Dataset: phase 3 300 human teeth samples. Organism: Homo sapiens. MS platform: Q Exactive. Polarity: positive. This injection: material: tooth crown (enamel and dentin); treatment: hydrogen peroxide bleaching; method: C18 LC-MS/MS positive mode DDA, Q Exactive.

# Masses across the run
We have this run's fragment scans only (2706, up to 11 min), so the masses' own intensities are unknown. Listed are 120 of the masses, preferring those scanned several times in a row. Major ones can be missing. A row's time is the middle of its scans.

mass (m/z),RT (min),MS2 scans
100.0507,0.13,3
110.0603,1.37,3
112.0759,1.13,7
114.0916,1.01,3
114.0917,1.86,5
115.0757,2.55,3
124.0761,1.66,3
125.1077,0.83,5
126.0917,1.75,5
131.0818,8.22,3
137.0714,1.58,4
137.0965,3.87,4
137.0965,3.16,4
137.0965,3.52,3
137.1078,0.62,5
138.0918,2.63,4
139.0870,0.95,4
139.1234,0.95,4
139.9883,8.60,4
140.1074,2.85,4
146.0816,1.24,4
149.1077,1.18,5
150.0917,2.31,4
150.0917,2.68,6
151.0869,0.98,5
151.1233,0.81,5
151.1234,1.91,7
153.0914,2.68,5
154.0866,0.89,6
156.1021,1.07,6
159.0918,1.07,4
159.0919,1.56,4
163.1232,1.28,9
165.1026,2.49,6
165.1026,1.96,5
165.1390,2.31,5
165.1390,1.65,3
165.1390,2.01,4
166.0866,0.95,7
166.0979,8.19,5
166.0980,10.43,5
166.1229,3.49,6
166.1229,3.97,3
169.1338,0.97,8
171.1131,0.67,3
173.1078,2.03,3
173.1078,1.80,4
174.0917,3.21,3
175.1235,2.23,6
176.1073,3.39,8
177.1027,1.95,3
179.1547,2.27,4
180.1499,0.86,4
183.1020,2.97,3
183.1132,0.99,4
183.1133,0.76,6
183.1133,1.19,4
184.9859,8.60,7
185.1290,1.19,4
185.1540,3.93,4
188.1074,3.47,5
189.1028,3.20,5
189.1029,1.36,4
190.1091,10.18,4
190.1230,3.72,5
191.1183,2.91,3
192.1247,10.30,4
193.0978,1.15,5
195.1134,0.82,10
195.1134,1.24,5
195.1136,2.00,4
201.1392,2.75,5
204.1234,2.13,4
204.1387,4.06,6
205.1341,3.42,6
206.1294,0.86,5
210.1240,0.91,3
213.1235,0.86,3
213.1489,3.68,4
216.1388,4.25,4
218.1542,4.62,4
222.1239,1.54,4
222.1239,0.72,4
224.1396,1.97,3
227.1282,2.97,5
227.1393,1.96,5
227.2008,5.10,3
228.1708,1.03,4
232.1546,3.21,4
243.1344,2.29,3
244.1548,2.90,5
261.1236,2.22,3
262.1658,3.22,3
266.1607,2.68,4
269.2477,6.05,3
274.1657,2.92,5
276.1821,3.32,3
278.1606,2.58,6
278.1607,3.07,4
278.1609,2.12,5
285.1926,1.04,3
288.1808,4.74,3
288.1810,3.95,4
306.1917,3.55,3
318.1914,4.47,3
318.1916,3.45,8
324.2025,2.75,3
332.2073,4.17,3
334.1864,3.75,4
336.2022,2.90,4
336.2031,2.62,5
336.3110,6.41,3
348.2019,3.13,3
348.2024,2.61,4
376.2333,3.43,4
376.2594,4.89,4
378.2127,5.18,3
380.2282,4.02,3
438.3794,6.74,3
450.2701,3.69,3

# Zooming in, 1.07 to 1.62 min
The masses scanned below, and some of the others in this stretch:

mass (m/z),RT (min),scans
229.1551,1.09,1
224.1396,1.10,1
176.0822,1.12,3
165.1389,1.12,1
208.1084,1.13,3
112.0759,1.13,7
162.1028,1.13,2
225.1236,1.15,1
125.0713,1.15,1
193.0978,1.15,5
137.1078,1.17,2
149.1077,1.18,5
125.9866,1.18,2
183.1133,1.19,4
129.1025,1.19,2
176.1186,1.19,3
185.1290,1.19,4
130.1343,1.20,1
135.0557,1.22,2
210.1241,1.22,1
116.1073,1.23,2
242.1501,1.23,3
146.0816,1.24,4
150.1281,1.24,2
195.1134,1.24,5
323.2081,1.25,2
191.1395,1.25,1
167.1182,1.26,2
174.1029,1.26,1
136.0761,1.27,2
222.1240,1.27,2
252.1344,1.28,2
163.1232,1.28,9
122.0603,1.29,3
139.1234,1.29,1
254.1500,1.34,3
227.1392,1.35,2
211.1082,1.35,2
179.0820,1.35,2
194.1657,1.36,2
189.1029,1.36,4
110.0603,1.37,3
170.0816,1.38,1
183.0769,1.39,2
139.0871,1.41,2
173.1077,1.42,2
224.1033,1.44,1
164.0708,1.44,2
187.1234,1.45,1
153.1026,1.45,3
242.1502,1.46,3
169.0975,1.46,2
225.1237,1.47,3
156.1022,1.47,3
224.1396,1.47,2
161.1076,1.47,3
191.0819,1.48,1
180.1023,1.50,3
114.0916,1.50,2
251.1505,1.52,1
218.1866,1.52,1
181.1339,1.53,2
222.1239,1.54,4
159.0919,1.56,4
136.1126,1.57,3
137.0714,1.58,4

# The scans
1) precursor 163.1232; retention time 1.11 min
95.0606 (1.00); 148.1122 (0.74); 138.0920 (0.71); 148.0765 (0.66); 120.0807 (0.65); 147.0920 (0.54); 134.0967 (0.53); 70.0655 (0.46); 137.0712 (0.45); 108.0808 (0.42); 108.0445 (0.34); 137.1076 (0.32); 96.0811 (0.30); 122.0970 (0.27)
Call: Composition C10H15N2+; not identified further.
Peak assignments: m/z 147.0920 C9H11N2+; m/z 137.1076 C8H13N2+; m/z 134.0967 C9H12N+; m/z 122.0970 C8H12N+; m/z 120.0807 C8H10N+; m/z 108.0808 C7H10N+; m/z 96.0811 C6H10N+; m/z 95.0606 C5H7N2+; m/z 70.0655 C4H8N+

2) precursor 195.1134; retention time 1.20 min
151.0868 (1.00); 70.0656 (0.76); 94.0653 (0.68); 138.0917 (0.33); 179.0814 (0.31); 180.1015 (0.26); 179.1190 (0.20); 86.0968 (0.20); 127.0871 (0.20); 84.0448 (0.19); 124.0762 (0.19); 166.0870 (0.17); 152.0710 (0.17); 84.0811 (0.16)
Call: C10H15N2O2+; most likely C10H14N2O2 as [M+H]+. No structure assigned. This scan alone may not settle the call.
Structure candidates for C10H14N2O2 [M+H]+, most likely first: Laccarin, CC(O)=C1C(O)=NC2C1=NCCC2C: 0.08; O=C1C2CCCN2C(=O)C2CCCN12: 0.07; something else: 0.85
Peak assignments: m/z 179.0814 C9H11N2O2+; m/z 166.0870 C9H12NO2+; m/z 152.0710 C8H10NO2+; m/z 151.0868 C8H11N2O+; m/z 138.0917 C8H12NO+; m/z 127.0871 C6H11N2O+; m/z 124.0762 C7H10NO+; m/z 94.0653 C6H8N+; m/z 86.0968 C5H12N+; m/z 84.0811 C5H10N+; m/z 84.0448 C4H6NO+; m/z 70.0656 C4H8N+

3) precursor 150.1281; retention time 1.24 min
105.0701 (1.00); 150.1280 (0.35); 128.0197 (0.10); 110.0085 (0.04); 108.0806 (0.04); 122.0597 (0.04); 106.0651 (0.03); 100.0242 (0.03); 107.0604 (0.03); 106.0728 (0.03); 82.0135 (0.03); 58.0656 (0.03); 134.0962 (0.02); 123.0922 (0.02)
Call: Composition C10H16N+; not identified further.
Peak assignments: m/z 150.1280 C10H16N+ precursor; m/z 108.0806 C7H10N+; m/z 105.0701 C8H9+

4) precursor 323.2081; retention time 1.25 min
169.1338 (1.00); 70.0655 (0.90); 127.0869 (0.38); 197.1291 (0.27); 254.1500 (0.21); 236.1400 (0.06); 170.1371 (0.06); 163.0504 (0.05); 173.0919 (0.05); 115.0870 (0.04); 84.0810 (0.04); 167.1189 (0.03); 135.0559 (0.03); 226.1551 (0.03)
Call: C16H27N4O3+; most likely C16H26N4O3 as [M+H]+. No structure assigned.
Peak assignments: m/z 254.1500 C12H20N3O3+; m/z 236.1400 C12H18N3O2+; m/z 197.1291 C10H17N2O2+; m/z 173.0919 C7H13N2O3+; m/z 169.1338 C9H17N2O+; m/z 163.0504 C8H7N2O2+; m/z 127.0869 C6H11N2O+; m/z 70.0655 C4H8N+

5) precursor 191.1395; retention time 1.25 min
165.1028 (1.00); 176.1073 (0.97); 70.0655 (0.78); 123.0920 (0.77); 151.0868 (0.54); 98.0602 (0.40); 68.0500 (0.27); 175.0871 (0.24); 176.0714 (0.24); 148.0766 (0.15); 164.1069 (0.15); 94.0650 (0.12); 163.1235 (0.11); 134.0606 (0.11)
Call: Best ion formula, uncertain: C8H19N2O3+. This scan alone may not settle the call. Some main peaks are unassigned, so the spectrum may be mixed.

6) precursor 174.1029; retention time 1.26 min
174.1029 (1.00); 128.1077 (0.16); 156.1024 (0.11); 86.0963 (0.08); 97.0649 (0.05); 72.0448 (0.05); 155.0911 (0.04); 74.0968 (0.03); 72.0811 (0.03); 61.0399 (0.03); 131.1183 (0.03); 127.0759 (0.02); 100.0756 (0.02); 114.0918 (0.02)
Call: Fragments with one fitting formula: 97.0649 C6H9O+, 86.0963 C5H12N+, 74.0968 C4H12N+, 72.0811 C4H10N+. Often a marker: 86.0963 (leucine or isoleucine immonium); isomers are possible. Formula: undetermined. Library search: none.

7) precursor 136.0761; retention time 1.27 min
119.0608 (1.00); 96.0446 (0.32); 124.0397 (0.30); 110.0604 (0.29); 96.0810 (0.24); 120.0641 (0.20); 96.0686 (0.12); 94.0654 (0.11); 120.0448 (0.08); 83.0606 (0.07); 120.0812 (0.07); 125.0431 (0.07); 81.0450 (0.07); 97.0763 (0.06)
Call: Best ion formula, uncertain: C8H10NO+. Some main peaks are unassigned, so the spectrum may be mixed.

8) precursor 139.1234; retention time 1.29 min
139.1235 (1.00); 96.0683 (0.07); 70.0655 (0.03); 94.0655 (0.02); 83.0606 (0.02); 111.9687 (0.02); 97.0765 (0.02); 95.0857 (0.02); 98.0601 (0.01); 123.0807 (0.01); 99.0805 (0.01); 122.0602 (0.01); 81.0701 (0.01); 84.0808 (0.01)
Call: C8H15N2+; most likely C8H14N2 as [M+H]+. No structure assigned.
Structure candidates, most likely first: C4mim, CCCCn1cc[n+](C)c1 as [M]+: 0.12; 1-methyl-5-(2-methylpropyl)imidazole, CC(C)Cc1cncn1C as [M+H]+: 0.06; 5-butyl-2-methyl-1H-imidazole, CCCCc1cnc(C)[nH]1 as [M+H]+: 0.06; something else: 0.76
Peak assignments: m/z 139.1235 C8H15N2+ precursor; m/z 97.0765 C5H9N2+; m/z 95.0857 C7H11+; m/z 94.0655 C6H8N+; m/z 84.0808 C5H10N+; m/z 83.0606 C4H7N2+; m/z 81.0701 C6H9+; m/z 70.0655 C4H8N+

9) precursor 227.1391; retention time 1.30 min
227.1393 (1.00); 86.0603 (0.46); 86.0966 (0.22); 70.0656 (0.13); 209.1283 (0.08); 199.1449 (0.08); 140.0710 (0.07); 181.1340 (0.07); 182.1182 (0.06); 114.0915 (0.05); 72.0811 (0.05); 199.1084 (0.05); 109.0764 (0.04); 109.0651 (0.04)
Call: [M+H]+ of C11H18N2O3; a weak lead is cyclo(L-Leu-L-4-Hyp), CC(C)CC1NC(=O)C2CC(O)CN2C1=O or something close to it. Class: Carboxylic acids and derivatives.
Structure candidates for C11H18N2O3 [M+H]+, most likely first: cyclo(L-Leu-L-4-Hyp), CC(C)CC1NC(=O)C2CC(O)CN2C1=O: 0.19; CC(C)CC1NC(=O)C2C(O)CCN2C1=O: 0.09; CCC(C)C1NC(=O)C2CC(O)CN2C1=O: 0.04; something else: 0.68
Peak assignments: m/z 227.1393 C11H19N2O3+ precursor; m/z 209.1283 C11H17N2O2+; m/z 199.1449 C10H19N2O2+; m/z 199.1084 C9H15N2O3+; m/z 182.1182 C10H16NO2+; m/z 181.1340 C10H17N2O+; m/z 140.0710 C7H10NO2+; m/z 114.0915 C6H12NO+; m/z 109.0764 C6H9N2+; m/z 109.0651 C7H9O+; m/z 86.0966 C5H12N+; m/z 86.0603 C4H8NO+; m/z 72.0811 C4H10N+; m/z 70.0656 C4H8N+

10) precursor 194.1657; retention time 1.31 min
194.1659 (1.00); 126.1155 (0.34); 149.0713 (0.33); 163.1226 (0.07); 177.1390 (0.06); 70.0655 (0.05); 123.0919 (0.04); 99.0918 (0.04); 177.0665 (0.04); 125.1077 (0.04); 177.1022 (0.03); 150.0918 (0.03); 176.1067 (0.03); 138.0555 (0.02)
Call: Best ion formula, uncertain: C11H20N3+. Another ion of the same compound would help confirm this.
Peak assignments: m/z 194.1659 C11H20N3+ precursor; m/z 177.1390 C11H17N2+; m/z 163.1226 C10H15N2+; m/z 125.1077 C7H13N2+; m/z 123.0919 C7H11N2+; m/z 99.0918 C5H11N2+; m/z 70.0655 C4H8N+

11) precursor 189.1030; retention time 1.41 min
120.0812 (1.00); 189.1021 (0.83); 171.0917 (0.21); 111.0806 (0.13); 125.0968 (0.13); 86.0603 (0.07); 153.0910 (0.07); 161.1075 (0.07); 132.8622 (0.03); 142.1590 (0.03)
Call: Composition C11H13N2O+; not identified further.
Peak assignments: m/z 189.1021 C11H13N2O+ precursor; m/z 171.0917 C11H11N2+; m/z 161.1075 C10H13N2+; m/z 120.0812 C8H10N+; m/z 111.0806 C7H11O+; m/z 86.0603 C4H8NO+

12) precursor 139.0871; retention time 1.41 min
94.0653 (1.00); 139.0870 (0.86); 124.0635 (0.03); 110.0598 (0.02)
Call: Composition C7H11N2O+; not identified further.
Peak assignments: m/z 139.0870 C7H11N2O+ precursor; m/z 94.0653 C6H8N+

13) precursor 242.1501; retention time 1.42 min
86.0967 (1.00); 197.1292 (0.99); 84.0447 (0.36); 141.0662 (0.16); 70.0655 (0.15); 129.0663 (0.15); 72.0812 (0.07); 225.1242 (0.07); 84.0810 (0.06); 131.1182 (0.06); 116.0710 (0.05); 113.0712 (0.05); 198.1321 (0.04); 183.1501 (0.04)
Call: C11H20N3O3+; most likely C11H19N3O3 as [M+H]+. No structure assigned.
Structure candidates for C11H19N3O3 [M+H]+, most likely first: CC(C)CC1NC(=O)C(CCC(N)=O)NC1=O: 0.50; CC(C)CC(NC(=O)C1CCC(=O)N1)C(N)=O: 0.14; something else: 0.36
Peak assignments: m/z 225.1242 C11H17N2O3+; m/z 197.1292 C10H17N2O2+; m/z 141.0662 C6H9N2O2+; m/z 131.1182 C6H15N2O+; m/z 129.0663 C5H9N2O2+; m/z 116.0710 C5H10NO2+; m/z 113.0712 C5H9N2O+; m/z 86.0967 C5H12N+; m/z 84.0810 C5H10N+; m/z 84.0447 C4H6NO+; m/z 72.0812 C4H10N+; m/z 70.0655 C4H8N+

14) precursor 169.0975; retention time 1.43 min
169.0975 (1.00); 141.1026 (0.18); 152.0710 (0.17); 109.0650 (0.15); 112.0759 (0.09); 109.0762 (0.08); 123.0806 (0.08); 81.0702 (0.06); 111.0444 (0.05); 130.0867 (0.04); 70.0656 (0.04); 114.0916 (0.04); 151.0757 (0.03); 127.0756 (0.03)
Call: Composition C8H13N2O2+; not identified further.
Peak assignments: m/z 169.0975 C8H13N2O2+ precursor; m/z 152.0710 C8H10NO2+; m/z 141.1026 C7H13N2O+; m/z 130.0867 C6H12NO2+; m/z 127.0756 C7H11O2+; m/z 114.0916 C6H12NO+; m/z 112.0759 C6H10NO+; m/z 111.0444 C6H7O2+; m/z 109.0762 C6H9N2+; m/z 109.0650 C7H9O+; m/z 81.0702 C6H9+; m/z 70.0656 C4H8N+

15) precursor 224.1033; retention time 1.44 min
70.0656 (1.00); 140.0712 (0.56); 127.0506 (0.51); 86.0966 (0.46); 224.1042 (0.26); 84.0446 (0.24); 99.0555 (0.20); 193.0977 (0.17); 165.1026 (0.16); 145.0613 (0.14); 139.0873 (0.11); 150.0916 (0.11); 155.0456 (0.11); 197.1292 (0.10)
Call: Composition C10H14N3O3+; not identified further.
Peak assignments: m/z 224.1042 C10H14N3O3+ precursor; m/z 165.1026 C9H13N2O+; m/z 155.0456 C6H7N2O3+; m/z 150.0916 C9H12NO+; m/z 145.0613 C5H9N2O3+; m/z 140.0712 C7H10NO2+; m/z 139.0873 C7H11N2O+; m/z 127.0506 C5H7N2O2+; m/z 99.0555 C4H7N2O+; m/z 84.0446 C4H6NO+; m/z 70.0656 C4H8N+

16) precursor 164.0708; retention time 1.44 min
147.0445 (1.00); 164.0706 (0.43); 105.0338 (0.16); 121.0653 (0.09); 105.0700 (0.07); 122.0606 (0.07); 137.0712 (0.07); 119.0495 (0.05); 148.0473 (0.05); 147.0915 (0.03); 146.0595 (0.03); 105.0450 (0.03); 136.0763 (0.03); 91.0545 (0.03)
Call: Composition C9H10NO2+; not identified further.
Peak assignments: m/z 164.0706 C9H10NO2+ precursor; m/z 147.0445 C9H7O2+; m/z 122.0606 C7H8NO+; m/z 121.0653 C8H9O+; m/z 119.0495 C8H7O+; m/z 105.0700 C8H9+; m/z 105.0338 C7H5O+

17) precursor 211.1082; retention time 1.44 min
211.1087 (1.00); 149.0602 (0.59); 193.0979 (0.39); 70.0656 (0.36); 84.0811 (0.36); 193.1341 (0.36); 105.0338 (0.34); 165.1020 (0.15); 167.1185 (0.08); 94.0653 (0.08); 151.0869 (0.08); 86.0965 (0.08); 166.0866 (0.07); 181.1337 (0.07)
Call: Composition C10H15N2O3+; not identified further.
Peak assignments: m/z 211.1087 C10H15N2O3+ precursor; m/z 193.0979 C10H13N2O2+; m/z 167.1185 C9H15N2O+; m/z 166.0866 C9H12NO2+; m/z 165.1020 C9H13N2O+; m/z 151.0869 C8H11N2O+; m/z 149.0602 C9H9O2+; m/z 105.0338 C7H5O+; m/z 94.0653 C6H8N+; m/z 86.0965 C5H12N+; m/z 84.0811 C5H10N+; m/z 70.0656 C4H8N+

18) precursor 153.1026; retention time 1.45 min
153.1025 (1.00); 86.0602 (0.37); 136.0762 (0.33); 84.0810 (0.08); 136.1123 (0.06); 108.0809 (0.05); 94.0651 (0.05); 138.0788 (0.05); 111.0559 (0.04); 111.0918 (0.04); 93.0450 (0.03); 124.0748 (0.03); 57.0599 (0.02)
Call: Composition C8H13N2O+; not identified further.
Peak assignments: m/z 153.1025 C8H13N2O+ precursor; m/z 136.0762 C8H10NO+; m/z 111.0918 C6H11N2+; m/z 111.0559 C5H7N2O+; m/z 108.0809 C7H10N+; m/z 94.0651 C6H8N+; m/z 93.0450 C5H5N2+; m/z 86.0602 C4H8NO+; m/z 84.0810 C5H10N+

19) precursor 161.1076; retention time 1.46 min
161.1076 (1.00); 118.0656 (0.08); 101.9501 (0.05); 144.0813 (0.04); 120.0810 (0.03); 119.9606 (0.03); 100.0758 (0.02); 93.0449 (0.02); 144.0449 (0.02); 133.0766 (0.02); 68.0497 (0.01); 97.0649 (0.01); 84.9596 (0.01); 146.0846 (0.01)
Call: Composition C10H13N2+; not identified further.
Peak assignments: m/z 161.1076 C10H13N2+ precursor; m/z 144.0813 C10H10N+; m/z 133.0766 C8H9N2+; m/z 120.0810 C8H10N+; m/z 118.0656 C8H8N+; m/z 93.0449 C5H5N2+; m/z 68.0497 C4H6N+

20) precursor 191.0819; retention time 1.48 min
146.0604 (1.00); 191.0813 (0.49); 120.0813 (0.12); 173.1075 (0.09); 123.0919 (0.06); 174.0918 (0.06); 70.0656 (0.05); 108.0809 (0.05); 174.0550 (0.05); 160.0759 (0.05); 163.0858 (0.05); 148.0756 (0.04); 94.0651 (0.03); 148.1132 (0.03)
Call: Composition C10H11N2O2+; not identified further.
Peak assignments: m/z 191.0813 C10H11N2O2+ precursor; m/z 174.0550 C10H8NO2+; m/z 146.0604 C9H8NO+; m/z 120.0813 C8H10N+; m/z 108.0809 C7H10N+; m/z 70.0656 C4H8N+

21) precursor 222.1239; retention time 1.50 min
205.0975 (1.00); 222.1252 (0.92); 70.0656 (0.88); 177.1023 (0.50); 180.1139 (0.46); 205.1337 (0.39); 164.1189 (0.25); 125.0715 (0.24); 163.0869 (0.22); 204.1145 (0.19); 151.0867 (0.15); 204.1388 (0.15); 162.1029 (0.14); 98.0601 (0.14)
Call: Composition C11H16N3O2+; not identified further.
Peak assignments: m/z 222.1252 C11H16N3O2+ precursor; m/z 205.0975 C11H13N2O2+; m/z 204.1145 C11H14N3O+; m/z 180.1139 C9H14N3O+; m/z 177.1023 C10H13N2O+; m/z 164.1189 C9H14N3+; m/z 163.0869 C9H11N2O+; m/z 162.1029 C9H12N3+; m/z 151.0867 C8H11N2O+; m/z 125.0715 C6H9N2O+; m/z 98.0601 C5H8NO+; m/z 70.0656 C4H8N+

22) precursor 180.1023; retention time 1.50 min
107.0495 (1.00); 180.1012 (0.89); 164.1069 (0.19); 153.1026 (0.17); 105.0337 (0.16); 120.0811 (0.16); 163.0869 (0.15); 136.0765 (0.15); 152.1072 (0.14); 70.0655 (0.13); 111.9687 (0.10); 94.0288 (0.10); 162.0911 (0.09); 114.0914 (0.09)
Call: Composition C10H14NO2+; not identified further.
Peak assignments: m/z 180.1012 C10H14NO2+ precursor; m/z 162.0911 C10H12NO+; m/z 152.1072 C9H14NO+; m/z 136.0765 C8H10NO+; m/z 120.0811 C8H10N+; m/z 114.0914 C6H12NO+; m/z 107.0495 C7H7O+; m/z 105.0337 C7H5O+; m/z 94.0288 C5H4NO+; m/z 70.0655 C4H8N+

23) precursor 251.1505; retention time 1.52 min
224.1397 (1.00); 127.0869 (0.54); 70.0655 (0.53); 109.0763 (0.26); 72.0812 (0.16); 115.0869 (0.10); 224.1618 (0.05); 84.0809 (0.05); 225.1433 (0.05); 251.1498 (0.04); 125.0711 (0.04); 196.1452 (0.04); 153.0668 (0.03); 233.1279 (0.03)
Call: Best ion formula, uncertain: C12H19N4O2+. Class: Carboxylic acids and derivatives.
Peak assignments: m/z 251.1498 C12H19N4O2+ precursor; m/z 224.1397 C11H18N3O2+; m/z 127.0869 C6H11N2O+; m/z 115.0869 C5H11N2O+; m/z 109.0763 C6H9N2+; m/z 84.0809 C5H10N+; m/z 72.0812 C4H10N+; m/z 70.0655 C4H8N+

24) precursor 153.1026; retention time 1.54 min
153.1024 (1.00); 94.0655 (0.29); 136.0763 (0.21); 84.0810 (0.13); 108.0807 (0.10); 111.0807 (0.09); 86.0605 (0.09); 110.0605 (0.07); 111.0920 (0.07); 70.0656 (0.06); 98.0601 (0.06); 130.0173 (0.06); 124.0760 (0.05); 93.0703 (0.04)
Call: Composition C8H13N2O+; not identified further.
Peak assignments: m/z 153.1024 C8H13N2O+ precursor; m/z 136.0763 C8H10NO+; m/z 124.0760 C7H10NO+; m/z 111.0920 C6H11N2+; m/z 111.0807 C7H11O+; m/z 110.0605 C6H8NO+; m/z 108.0807 C7H10N+; m/z 98.0601 C5H8NO+; m/z 94.0655 C6H8N+; m/z 93.0703 C7H9+; m/z 86.0605 C4H8NO+; m/z 84.0810 C5H10N+; m/z 70.0656 C4H8N+

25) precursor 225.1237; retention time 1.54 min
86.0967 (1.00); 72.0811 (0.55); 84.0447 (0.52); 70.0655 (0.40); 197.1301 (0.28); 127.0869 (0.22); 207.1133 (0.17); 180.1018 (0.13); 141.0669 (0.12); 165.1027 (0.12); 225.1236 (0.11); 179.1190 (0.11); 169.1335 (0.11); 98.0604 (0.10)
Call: Elutes with scan 13, and the two masses fit one molecule, C11H19N3O3, as [M+H]+ there and [M+H-NH3]+ here. The ion is then C11H17N2O3+.
Peak assignments: m/z 225.1236 C11H17N2O3+ precursor; m/z 207.1133 C11H15N2O2+; m/z 180.1018 C10H14NO2+; m/z 179.1190 C10H15N2O+; m/z 169.1335 C9H17N2O+; m/z 165.1027 C9H13N2O+; m/z 141.0669 C6H9N2O2+; m/z 127.0869 C6H11N2O+; m/z 98.0604 C5H8NO+; m/z 86.0967 C5H12N+; m/z 84.0447 C4H6NO+; m/z 72.0811 C4H10N+; m/z 70.0655 C4H8N+

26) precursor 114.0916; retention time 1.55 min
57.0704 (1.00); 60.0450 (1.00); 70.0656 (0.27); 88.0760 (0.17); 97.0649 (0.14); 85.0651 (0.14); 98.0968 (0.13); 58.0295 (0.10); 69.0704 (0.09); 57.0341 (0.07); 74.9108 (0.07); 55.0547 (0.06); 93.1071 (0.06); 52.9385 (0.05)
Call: Composition C6H12NO+; not identified further.
Peak assignments: m/z 97.0649 C6H9O+; m/z 88.0760 C4H10NO+; m/z 85.0651 C5H9O+; m/z 70.0656 C4H8N+; m/z 69.0704 C5H9+; m/z 60.0450 C2H6NO+; m/z 58.0295 C2H4NO+; m/z 57.0704 C4H9+; m/z 57.0341 C3H5O+; m/z 55.0547 C4H7+

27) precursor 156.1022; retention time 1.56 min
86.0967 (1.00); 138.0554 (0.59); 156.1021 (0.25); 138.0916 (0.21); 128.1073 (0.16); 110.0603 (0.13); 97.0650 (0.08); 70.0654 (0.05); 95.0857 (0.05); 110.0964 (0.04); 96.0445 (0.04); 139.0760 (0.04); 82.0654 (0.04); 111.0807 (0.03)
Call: Composition C8H14NO2+; not identified further.
Peak assignments: m/z 156.1021 C8H14NO2+ precursor; m/z 138.0916 C8H12NO+; m/z 128.1073 C7H14NO+; m/z 110.0964 C7H12N+; m/z 110.0603 C6H8NO+; m/z 97.0650 C6H9O+; m/z 95.0857 C7H11+; m/z 86.0967 C5H12N+; m/z 70.0654 C4H8N+

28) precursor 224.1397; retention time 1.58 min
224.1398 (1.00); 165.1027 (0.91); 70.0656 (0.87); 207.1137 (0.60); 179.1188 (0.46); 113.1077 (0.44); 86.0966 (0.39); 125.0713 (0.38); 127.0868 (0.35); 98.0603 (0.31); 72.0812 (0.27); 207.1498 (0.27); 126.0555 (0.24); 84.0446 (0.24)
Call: Composition C11H18N3O2+; not identified further.
Peak assignments: m/z 224.1398 C11H18N3O2+ precursor; m/z 207.1137 C11H15N2O2+; m/z 179.1188 C10H15N2O+; m/z 165.1027 C9H13N2O+; m/z 127.0868 C6H11N2O+; m/z 126.0555 C6H8NO2+; m/z 125.0713 C6H9N2O+; m/z 113.1077 C6H13N2+; m/z 98.0603 C5H8NO+; m/z 86.0966 C5H12N+; m/z 84.0446 C4H6NO+; m/z 72.0812 C4H10N+; m/z 70.0656 C4H8N+

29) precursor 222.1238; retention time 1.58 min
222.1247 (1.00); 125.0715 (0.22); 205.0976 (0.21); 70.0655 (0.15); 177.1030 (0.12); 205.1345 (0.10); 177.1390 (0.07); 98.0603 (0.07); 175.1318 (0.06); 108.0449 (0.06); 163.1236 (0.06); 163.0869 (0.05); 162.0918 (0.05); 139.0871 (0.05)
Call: C11H16N3O2+; most likely C11H15N3O2 as [M+H]+. No structure assigned.
Peak assignments: m/z 222.1247 C11H16N3O2+ precursor; m/z 205.0976 C11H13N2O2+; m/z 177.1030 C10H13N2O+; m/z 163.1236 C10H15N2+; m/z 163.0869 C9H11N2O+; m/z 162.0918 C10H12NO+; m/z 139.0871 C7H11N2O+; m/z 125.0715 C6H9N2O+; m/z 108.0449 C6H6NO+; m/z 98.0603 C5H8NO+; m/z 70.0655 C4H8N+

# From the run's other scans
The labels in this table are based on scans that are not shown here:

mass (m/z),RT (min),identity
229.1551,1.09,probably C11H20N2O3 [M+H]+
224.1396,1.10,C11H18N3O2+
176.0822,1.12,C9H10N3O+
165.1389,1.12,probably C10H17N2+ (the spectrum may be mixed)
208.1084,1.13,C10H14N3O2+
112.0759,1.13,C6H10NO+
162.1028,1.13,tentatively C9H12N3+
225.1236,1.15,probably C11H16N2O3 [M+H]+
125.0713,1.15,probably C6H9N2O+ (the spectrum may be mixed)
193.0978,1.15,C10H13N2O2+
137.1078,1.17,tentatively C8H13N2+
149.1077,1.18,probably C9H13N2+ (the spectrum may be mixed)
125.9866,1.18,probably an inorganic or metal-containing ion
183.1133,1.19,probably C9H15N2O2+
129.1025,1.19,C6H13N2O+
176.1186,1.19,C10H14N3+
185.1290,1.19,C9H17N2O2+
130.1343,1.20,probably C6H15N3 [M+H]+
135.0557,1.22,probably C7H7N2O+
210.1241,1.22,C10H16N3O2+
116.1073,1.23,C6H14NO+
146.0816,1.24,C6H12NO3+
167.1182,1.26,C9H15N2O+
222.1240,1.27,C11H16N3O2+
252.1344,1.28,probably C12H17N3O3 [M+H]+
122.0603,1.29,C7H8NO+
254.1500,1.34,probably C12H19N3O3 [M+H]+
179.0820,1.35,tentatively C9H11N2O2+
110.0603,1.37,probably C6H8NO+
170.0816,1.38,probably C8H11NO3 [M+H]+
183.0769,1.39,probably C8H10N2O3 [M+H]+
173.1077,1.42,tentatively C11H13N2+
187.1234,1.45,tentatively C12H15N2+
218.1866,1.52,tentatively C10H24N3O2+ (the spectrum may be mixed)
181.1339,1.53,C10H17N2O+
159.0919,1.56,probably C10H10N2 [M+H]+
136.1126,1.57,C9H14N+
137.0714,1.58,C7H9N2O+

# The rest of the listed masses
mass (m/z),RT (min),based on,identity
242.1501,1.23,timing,probably [M+NH4]+ of the molecule that gives 225.1236 (C11H16N2O3)
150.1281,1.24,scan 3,C10H16N+
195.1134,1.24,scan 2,probably C10H14N2O2 [M+H]+
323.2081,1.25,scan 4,probably C16H26N4O3 [M+H]+
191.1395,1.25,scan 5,tentatively C8H19N2O3+ (the spectrum may be mixed)
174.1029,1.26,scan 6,unknown
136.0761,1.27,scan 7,tentatively C8H10NO+ (the spectrum may be mixed)
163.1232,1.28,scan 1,C10H15N2+
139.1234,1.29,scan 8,probably C8H14N2 [M+H]+
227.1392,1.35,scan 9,"tentatively cyclo(L-Leu-L-4-Hyp) or an isomer, C11H18N2O3 [M+H]+"
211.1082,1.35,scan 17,C10H15N2O3+
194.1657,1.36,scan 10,tentatively C11H20N3+
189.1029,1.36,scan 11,C11H13N2O+
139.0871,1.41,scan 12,C7H11N2O+
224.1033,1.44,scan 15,C10H14N3O3+
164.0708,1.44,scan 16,C9H10NO2+
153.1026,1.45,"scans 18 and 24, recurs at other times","C8H13N2O+ (perhaps background, or a peak's tail)"
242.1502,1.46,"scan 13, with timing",probably [M+NH4]+ of the molecule that gives 225.1237 (C11H16N2O3)
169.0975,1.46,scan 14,C8H13N2O2+
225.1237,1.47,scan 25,probably C11H16N2O3 [M+H]+
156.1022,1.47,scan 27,C8H14NO2+
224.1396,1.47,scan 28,C11H18N3O2+
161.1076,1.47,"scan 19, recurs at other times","C10H13N2+ (perhaps background, or a peak's tail)"
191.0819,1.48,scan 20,C10H11N2O2+
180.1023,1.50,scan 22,C10H14NO2+
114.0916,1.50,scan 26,C6H12NO+
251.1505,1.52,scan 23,tentatively C12H19N4O2+
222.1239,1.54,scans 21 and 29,probably C11H15N3O2 [M+H]+

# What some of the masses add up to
- At 1.15 min, 2 masses probably come from one molecule, C11H16N2O3: 225.1236 [M+H]+ and 242.1501 [M+NH4]+.
- At 1.47 min, 2 masses probably come from one molecule, C11H16N2O3: 225.1237 [M+H]+ and 242.1502 [M+NH4]+.